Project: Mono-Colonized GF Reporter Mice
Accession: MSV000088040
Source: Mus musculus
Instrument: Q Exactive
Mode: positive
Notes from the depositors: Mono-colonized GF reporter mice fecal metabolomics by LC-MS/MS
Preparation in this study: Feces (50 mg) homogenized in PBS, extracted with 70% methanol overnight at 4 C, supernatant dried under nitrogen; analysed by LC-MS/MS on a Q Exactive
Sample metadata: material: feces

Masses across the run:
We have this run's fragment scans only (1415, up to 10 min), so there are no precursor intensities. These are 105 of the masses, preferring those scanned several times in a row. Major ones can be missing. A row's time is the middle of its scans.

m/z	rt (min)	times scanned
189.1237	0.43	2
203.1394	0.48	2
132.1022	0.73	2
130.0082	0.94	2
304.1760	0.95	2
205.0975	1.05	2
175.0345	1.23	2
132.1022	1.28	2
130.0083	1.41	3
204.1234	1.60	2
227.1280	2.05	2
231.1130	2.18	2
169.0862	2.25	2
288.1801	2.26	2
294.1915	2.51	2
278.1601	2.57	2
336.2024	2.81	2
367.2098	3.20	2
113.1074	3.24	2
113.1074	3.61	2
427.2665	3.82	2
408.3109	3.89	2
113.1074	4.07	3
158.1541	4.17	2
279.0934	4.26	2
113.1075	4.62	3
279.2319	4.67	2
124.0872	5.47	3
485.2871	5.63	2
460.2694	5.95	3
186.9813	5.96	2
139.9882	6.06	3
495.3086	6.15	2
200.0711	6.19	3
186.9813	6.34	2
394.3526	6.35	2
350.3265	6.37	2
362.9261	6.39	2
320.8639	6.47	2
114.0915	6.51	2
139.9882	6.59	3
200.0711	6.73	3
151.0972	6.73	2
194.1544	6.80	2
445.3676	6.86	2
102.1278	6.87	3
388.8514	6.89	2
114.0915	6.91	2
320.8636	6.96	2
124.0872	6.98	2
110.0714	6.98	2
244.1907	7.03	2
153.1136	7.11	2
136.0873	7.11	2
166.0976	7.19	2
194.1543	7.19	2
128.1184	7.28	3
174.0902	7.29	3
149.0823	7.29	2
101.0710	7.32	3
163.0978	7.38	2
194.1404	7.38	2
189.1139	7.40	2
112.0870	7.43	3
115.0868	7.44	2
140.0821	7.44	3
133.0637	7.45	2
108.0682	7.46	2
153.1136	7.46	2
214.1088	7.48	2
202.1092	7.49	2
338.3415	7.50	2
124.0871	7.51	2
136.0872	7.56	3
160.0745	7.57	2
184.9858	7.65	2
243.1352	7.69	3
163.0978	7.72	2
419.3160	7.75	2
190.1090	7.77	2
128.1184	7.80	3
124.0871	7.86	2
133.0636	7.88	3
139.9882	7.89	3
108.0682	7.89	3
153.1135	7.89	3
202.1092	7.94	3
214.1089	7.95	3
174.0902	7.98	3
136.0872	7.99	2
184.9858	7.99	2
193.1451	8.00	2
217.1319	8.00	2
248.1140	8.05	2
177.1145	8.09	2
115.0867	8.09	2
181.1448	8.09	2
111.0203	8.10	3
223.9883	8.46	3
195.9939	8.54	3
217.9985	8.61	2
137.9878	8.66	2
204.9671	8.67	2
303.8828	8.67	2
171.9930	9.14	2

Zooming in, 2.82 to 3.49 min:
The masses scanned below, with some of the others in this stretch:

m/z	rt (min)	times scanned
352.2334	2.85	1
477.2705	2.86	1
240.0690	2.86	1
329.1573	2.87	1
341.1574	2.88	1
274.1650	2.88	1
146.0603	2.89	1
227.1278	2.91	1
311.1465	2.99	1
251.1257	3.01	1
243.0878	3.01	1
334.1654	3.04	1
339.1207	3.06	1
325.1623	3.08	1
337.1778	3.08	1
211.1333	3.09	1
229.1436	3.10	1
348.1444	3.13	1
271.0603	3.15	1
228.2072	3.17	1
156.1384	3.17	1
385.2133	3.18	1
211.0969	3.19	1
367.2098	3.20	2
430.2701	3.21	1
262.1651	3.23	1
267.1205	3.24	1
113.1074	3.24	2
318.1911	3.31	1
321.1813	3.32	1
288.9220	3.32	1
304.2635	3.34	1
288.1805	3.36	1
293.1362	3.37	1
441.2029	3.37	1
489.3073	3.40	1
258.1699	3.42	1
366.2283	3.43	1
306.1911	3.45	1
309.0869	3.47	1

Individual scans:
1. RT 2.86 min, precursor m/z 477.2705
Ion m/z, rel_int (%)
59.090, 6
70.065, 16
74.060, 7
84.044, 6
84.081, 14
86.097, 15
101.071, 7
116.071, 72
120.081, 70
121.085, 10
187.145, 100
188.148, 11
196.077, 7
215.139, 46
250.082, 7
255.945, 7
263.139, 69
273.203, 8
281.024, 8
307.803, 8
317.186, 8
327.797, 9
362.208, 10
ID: Likely formula C24H36N4O6 ([M+H]+, ion C24H37N4O6+).
Annotated peaks:
362.208: C19H28N3O4+
317.186: C18H25N2O3+
263.139: C14H19N2O3+
250.082: C11H12N3O4+
215.139: C10H19N2O3+
187.145: C9H19N2O2+
120.081: C8H10N+
116.071: C5H10NO2+
101.071: C4H9N2O+
86.097: C5H12N+
84.081: C5H10N+
84.044: C4H6NO+
74.060: C3H8NO+
70.065: C4H8N+
Chance of each structure for C24H36N4O6 [M+H]+:
0.19 CCC(C)C(NC(=O)C(N)C(C)O)C(=O)NC(Cc1ccccc1)C(=O)N1CCCC1C(=O)O (in silico)
0.03 CC(C)CC(NC(=O)C(N)C(C)O)C(=O)NC(Cc1ccccc1)C(=O)N1CCCC1C(=O)O (in silico)
0.78 not listed

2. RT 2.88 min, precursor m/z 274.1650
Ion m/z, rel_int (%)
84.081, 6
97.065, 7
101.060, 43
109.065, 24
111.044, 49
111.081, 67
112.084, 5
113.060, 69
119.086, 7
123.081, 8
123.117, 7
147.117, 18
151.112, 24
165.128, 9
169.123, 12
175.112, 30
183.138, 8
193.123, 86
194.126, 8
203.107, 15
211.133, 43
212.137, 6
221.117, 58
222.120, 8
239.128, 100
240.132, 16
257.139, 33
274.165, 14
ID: The ion is C13H24NO5+.
Annotated peaks:
274.165: C13H24NO5+ precursor
257.139: C13H21O5+
239.128: C13H19O4+
221.117: C13H17O3+
211.133: C12H19O3+
203.107: C13H15O2+
193.123: C12H17O2+
183.138: C11H19O2+
175.112: C12H15O+
169.123: C10H17O2+
165.128: C11H17O+
151.112: C10H15O+
147.117: C11H15+
123.117: C9H15+
123.081: C8H11O+
119.086: C9H11+
113.060: C6H9O2+
111.081: C7H11O+
111.044: C6H7O2+
109.065: C7H9O+
101.060: C5H9O2+
97.065: C6H9O+

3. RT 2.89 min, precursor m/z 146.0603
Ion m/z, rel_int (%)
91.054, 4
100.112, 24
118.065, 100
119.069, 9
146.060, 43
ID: The ion is C9H8NO+. Likely class: Indoles and derivatives.
Annotated peaks:
146.060: C9H8NO+ precursor
118.065: C8H8N+
91.054: C7H7+

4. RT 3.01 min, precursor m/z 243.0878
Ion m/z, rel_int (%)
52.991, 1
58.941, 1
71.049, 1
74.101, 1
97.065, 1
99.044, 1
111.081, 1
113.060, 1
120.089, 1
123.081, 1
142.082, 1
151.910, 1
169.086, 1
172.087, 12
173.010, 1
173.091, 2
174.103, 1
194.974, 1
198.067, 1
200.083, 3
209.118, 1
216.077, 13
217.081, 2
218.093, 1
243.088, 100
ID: [M+H]+ of C12H10N4O2. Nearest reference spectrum lumichrome, Cc1cc2nc3nc(O)nc(O)c3nc2cc1C; the fit is partial, so an isomer is as likely. Compound class: Organoheterocyclic compounds > Pteridines and derivatives.
Annotated peaks:
243.088: C12H11N4O2+ precursor
216.077: C11H10N3O2+
200.083: C11H10N3O+
198.067: C11H8N3O+
172.087: C10H10N3+

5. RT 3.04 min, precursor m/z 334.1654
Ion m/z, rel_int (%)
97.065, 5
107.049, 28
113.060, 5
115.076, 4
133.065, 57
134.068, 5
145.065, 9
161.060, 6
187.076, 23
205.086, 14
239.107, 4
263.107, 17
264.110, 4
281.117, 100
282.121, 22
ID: Likely formula C18H20O5 ([M+NH4]+, ion C18H24NO5+).
Annotated peaks:
281.117: C18H17O3+
263.107: C18H15O2+
239.107: C16H15O2+
205.086: C12H13O3+
187.076: C12H11O2+
161.060: C10H9O2+
145.065: C10H9O+
133.065: C9H9O+
115.076: C6H11O2+
113.060: C6H9O2+
107.049: C7H7O+
97.065: C6H9O+

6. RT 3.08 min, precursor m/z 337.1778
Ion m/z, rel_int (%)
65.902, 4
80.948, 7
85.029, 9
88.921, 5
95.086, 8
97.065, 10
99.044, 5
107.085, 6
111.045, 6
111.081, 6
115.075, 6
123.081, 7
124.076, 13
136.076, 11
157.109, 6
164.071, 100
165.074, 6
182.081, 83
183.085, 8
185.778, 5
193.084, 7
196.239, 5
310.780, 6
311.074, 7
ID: Fragments with one fitting formula: 136.076 C8H10NO+, 124.076 C7H10NO+, 123.081 C8H11O+, 115.075 C6H11O2+, 111.081 C7H11O+, 111.045 C6H7O2+, 107.085 C8H11+, 97.065 C6H9O+, 95.086 C7H11+, 85.029 C4H5O2+. No confident formula. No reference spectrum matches.

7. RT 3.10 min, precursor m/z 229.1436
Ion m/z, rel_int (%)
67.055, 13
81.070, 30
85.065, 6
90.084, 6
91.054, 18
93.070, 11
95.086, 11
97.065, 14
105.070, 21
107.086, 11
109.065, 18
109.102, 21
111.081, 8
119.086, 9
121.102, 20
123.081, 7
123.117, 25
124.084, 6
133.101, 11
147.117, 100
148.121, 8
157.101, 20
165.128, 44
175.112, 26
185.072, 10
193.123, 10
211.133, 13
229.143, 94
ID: C12H20O4, [M+H]+: FA 12:2;O2 or an isomer (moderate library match).
Annotated peaks:
229.143: C12H21O4+ precursor
193.123: C12H17O2+
175.112: C12H15O+
165.128: C11H17O+
157.101: C12H13+
147.117: C11H15+
133.101: C10H13+
123.117: C9H15+
123.081: C8H11O+
121.102: C9H13+
119.086: C9H11+
109.102: C8H13+
109.065: C7H9O+
107.086: C8H11+
105.070: C8H9+
97.065: C6H9O+
95.086: C7H11+
93.070: C7H9+
91.054: C7H7+
85.065: C5H9O+
81.070: C6H9+
67.055: C5H7+

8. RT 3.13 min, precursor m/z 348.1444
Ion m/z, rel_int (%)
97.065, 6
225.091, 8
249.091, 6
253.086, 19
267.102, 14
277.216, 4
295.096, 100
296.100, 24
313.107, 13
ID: Likely formula C18H18O6 ([M+NH4]+, ion C18H22NO6+).
Annotated peaks:
313.107: C18H17O5+
295.096: C18H15O4+
267.102: C17H15O3+
253.086: C16H13O3+
249.091: C17H13O2+
225.091: C15H13O2+
97.065: C6H9O+
Chance of each structure for C18H18O6 [M+NH4]+:
0.20 O=C(O)CCc1ccc(O)c(-c2cc(CCC(=O)O)ccc2O)c1
0.05 2,2-bis(3-hydroxyphenyl)hexanedioic acid, O=C(O)CCCC(C(=O)O)(c1cccc(O)c1)c1cccc(O)c1
0.75 not listed

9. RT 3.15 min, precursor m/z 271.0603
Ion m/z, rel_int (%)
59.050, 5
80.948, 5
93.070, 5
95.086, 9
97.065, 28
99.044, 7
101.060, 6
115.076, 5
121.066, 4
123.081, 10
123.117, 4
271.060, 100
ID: Level 4: C15H11O5+.

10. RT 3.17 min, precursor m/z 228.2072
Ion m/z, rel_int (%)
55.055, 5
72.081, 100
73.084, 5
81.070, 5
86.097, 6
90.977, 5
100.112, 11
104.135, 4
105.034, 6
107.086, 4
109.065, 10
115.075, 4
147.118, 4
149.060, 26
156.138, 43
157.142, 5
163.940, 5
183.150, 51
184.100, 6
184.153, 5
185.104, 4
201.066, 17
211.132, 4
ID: The ion is C12H26N3O+.
Annotated peaks:
183.150: C10H19N2O+
156.138: C9H18NO+
109.065: C7H9O+
107.086: C8H11+
105.034: C7H5O+
100.112: C6H14N+
86.097: C5H12N+
81.070: C6H9+
72.081: C4H10N+
55.055: C4H7+

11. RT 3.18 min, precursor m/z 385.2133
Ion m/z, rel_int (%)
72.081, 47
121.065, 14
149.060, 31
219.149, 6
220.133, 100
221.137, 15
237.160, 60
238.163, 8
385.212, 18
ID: The ion is C22H29N2O4+.
Annotated peaks:
385.212: C22H29N2O4+ precursor
237.160: C13H21N2O2+
220.133: C13H18NO2+
219.149: C13H19N2O+
149.060: C9H9O2+
121.065: C8H9O+
72.081: C4H10N+

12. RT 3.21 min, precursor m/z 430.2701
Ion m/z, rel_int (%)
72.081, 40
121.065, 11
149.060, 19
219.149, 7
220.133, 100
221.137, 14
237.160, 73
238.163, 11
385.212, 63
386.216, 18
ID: Neutral losses: C2H7N to 385.212. Ranked ion formulas (unconfirmed): C24H36N3O4+ 0.80. If right, neutral C24H35N3O4, [M+H]+. Under C24H36N3O4+: peaks explained: 385.212 C22H29N2O4+, 237.160 C13H21N2O2+, 220.133 C13H18NO2+, 219.149 C13H19N2O+, 149.060 C9H9O2+, 121.065 C8H9O+, 72.081 C4H10N+. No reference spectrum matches.

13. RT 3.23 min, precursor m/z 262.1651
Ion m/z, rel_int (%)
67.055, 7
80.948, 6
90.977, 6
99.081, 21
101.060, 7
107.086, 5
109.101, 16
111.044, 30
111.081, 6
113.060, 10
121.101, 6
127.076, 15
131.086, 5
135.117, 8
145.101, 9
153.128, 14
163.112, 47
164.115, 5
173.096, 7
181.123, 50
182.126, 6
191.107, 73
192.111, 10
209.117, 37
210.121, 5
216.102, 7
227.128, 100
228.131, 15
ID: Likely formula C12H20O5 ([M+NH4]+, ion C12H24NO5+).
Annotated peaks:
227.128: C12H19O4+
209.117: C12H17O3+
191.107: C12H15O2+
181.123: C11H17O2+
173.096: C12H13O+
163.112: C11H15O+
153.128: C10H17O+
145.101: C11H13+
135.117: C10H15+
131.086: C10H11+
127.076: C7H11O2+
121.101: C9H13+
113.060: C6H9O2+
111.081: C7H11O+
111.044: C6H7O2+
109.101: C8H13+
107.086: C8H11+
101.060: C5H9O2+
99.081: C6H11O+
67.055: C5H7+

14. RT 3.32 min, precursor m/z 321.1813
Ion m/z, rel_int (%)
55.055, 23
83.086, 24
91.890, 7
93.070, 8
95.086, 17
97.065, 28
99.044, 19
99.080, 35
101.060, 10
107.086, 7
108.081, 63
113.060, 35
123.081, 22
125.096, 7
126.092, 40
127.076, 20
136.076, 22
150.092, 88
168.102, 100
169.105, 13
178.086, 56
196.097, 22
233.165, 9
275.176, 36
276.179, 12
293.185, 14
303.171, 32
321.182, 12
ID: Likely formula C17H24N2O4 ([M+H]+, ion C17H25N2O4+).
Annotated peaks:
321.182: C17H25N2O4+ precursor
303.171: C17H23N2O3+
293.185: C16H25N2O3+
275.176: C16H23N2O2+
233.165: C14H21N2O+
196.097: C10H14NO3+
178.086: C10H12NO2+
168.102: C9H14NO2+
150.092: C9H12NO+
136.076: C8H10NO+
127.076: C7H11O2+
126.092: C7H12NO+
125.096: C8H13O+
123.081: C8H11O+
113.060: C6H9O2+
108.081: C7H10N+
107.086: C8H11+
101.060: C5H9O2+
99.080: C6H11O+
99.044: C5H7O2+
97.065: C6H9O+
95.086: C7H11+
93.070: C7H9+
83.086: C6H11+
55.055: C4H7+

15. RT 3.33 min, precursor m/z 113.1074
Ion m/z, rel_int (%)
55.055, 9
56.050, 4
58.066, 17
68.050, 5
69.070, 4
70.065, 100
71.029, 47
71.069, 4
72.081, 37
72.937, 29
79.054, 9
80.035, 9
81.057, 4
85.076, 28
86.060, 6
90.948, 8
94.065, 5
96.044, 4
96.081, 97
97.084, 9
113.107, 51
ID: The ion is C6H13N2+.
Annotated peaks:
113.107: C6H13N2+ precursor
96.081: C6H10N+
85.076: C4H9N2+
72.081: C4H10N+
70.065: C4H8N+
69.070: C5H9+
68.050: C4H6N+
58.066: C3H8N+
56.050: C3H6N+
55.055: C4H7+

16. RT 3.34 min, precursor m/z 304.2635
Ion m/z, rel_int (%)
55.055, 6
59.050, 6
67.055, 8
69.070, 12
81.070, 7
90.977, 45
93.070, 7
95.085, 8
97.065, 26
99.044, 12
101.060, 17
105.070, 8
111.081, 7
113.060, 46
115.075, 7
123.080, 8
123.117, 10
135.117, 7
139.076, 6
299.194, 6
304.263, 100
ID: Best ion formula, uncertain: C20H34NO+.

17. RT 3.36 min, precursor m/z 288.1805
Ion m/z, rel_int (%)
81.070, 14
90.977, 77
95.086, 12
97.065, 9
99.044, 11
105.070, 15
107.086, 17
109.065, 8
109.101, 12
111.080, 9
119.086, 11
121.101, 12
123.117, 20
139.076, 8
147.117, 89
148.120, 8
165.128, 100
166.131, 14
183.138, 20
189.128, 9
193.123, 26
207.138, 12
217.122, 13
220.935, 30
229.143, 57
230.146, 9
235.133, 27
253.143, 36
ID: Likely formula C14H22O5 ([M+NH4]+, ion C14H26NO5+).
Annotated peaks:
253.143: C14H21O4+
235.133: C14H19O3+
229.143: C12H21O4+
217.122: C14H17O2+
207.138: C13H19O2+
193.123: C12H17O2+
189.128: C13H17O+
183.138: C11H19O2+
165.128: C11H17O+
147.117: C11H15+
139.076: C8H11O2+
123.117: C9H15+
121.101: C9H13+
119.086: C9H11+
111.080: C7H11O+
109.101: C8H13+
109.065: C7H9O+
107.086: C8H11+
105.070: C8H9+
99.044: C5H7O2+
97.065: C6H9O+
95.086: C7H11+
81.070: C6H9+

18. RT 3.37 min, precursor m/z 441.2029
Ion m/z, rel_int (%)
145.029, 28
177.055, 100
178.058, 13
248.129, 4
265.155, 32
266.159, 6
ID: C24H28N2O6, [M+H]+: Diferuloyl putrescine or an isomer (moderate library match). COc1cc(C=CC(=O)NCCCCNC(=O)C=Cc2ccc(O)c(OC)c2)ccc1O.
Annotated peaks:
265.155: C14H21N2O3+
248.129: C14H18NO3+
177.055: C10H9O3+
145.029: C9H5O2+

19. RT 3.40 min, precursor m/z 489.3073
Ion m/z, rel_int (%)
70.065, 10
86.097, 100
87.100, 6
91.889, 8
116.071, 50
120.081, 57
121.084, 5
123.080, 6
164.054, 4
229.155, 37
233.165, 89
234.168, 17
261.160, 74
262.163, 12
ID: Likely formula C26H40N4O5 ([M+H]+, ion C26H41N4O5+). Likely class: Polypeptides.
Annotated peaks:
261.160: C15H21N2O2+
233.165: C14H21N2O+
229.155: C11H21N2O3+
123.080: C8H11O+
120.081: C8H10N+
116.071: C5H10NO2+
86.097: C5H12N+
70.065: C4H8N+

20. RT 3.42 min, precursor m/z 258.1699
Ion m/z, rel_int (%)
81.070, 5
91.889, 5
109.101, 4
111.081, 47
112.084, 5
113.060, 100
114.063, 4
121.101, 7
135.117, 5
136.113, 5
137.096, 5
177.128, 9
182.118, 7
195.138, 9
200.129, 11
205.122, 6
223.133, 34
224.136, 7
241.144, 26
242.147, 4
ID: The ion is C13H24NO4+.
Annotated peaks:
241.144: C13H21O4+
223.133: C13H19O3+
205.122: C13H17O2+
200.129: C10H18NO3+
195.138: C12H19O2+
182.118: C10H16NO2+
177.128: C12H17O+
137.096: C9H13O+
135.117: C10H15+
121.101: C9H13+
113.060: C6H9O2+
111.081: C7H11O+
109.101: C8H13+
81.070: C6H9+

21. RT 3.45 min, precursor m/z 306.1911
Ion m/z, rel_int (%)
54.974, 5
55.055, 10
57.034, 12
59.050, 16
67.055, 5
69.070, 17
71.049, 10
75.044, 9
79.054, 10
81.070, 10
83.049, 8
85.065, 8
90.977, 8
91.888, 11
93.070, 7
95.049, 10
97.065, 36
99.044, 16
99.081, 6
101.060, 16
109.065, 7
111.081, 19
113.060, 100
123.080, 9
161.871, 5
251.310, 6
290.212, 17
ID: Likely formula C14H24O6 ([M+NH4]+, ion C14H28NO6+).
Annotated peaks:
123.080: C8H11O+
113.060: C6H9O2+
111.081: C7H11O+
109.065: C7H9O+
101.060: C5H9O2+
99.081: C6H11O+
99.044: C5H7O2+
97.065: C6H9O+
95.049: C6H7O+
93.070: C7H9+
85.065: C5H9O+
83.049: C5H7O+
81.070: C6H9+
79.054: C6H7+
75.044: C3H7O2+
71.049: C4H7O+
69.070: C5H9+
67.055: C5H7+
59.050: C3H7O+
57.034: C3H5O+
55.055: C4H7+

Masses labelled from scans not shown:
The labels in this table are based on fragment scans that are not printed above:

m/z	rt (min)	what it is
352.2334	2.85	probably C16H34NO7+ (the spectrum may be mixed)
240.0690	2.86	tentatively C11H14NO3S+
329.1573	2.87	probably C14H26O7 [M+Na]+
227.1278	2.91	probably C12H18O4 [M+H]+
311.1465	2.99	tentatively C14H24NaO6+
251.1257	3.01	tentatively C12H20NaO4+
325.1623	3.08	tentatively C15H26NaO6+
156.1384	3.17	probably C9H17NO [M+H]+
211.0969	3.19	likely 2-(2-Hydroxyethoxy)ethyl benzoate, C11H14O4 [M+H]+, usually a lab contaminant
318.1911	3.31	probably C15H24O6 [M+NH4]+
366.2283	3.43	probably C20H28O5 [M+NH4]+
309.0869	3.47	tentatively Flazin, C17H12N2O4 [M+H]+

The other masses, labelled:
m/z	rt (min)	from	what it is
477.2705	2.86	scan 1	probably C24H36N4O6 [M+H]+
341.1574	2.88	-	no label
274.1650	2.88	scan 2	C13H24NO5+
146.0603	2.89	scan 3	C9H8NO+
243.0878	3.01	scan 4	tentatively lumichrome or an isomer, C12H10N4O2 [M+H]+
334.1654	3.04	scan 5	probably C18H20O5 [M+NH4]+
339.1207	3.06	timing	probably [M+Na]+ of the molecule that gives 334.1654 (C18H20O5)
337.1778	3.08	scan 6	no label
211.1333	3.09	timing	probably [M+H-H2O]+ of the molecule that gives 229.1436 (tentatively FA 12:2;O2 or an isomer)
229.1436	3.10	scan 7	tentatively FA 12:2;O2 or an isomer, C12H20O4 [M+H]+
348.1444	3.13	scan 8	probably C18H18O6 [M+NH4]+
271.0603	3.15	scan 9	C15H11O5+
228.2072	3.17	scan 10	C12H26N3O+
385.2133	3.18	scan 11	C22H29N2O4+
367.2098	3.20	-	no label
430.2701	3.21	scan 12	no label
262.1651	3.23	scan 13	probably C12H20O5 [M+NH4]+
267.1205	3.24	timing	probably [M+Na]+ of the molecule that gives 262.1651 (C12H20O5)
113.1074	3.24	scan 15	C6H13N2+
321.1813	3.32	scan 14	probably C17H24N2O4 [M+H]+
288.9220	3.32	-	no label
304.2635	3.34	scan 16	tentatively C20H34NO+
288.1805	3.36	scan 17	probably C14H22O5 [M+NH4]+
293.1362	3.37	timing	probably [M+Na]+ of the molecule that gives 288.1805 (C14H22O5)
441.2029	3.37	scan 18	tentatively Diferuloyl putrescine or an isomer, C24H28N2O6 [M+H]+
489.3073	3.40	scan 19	probably C26H40N4O5 [M+H]+
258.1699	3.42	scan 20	C13H24NO4+
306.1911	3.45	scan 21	probably C14H24O6 [M+NH4]+

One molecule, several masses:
- At 3.04 min, 2 masses probably come from one molecule, C18H20O5: 334.1654 [M+NH4]+ and 339.1207 [M+Na]+.
- At 3.10 min, 2 masses probably come from one molecule, tentatively FA 12:2;O2 or an isomer (C12H20O4): 229.1436 [M+H]+ and 211.1333 [M+H-H2O]+.
- At 3.23 min, 2 masses probably come from one molecule, C12H20O5: 262.1651 [M+NH4]+ and 267.1205 [M+Na]+.
- At 3.36 min, 2 masses probably come from one molecule, C14H22O5: 288.1805 [M+NH4]+ and 293.1362 [M+Na]+.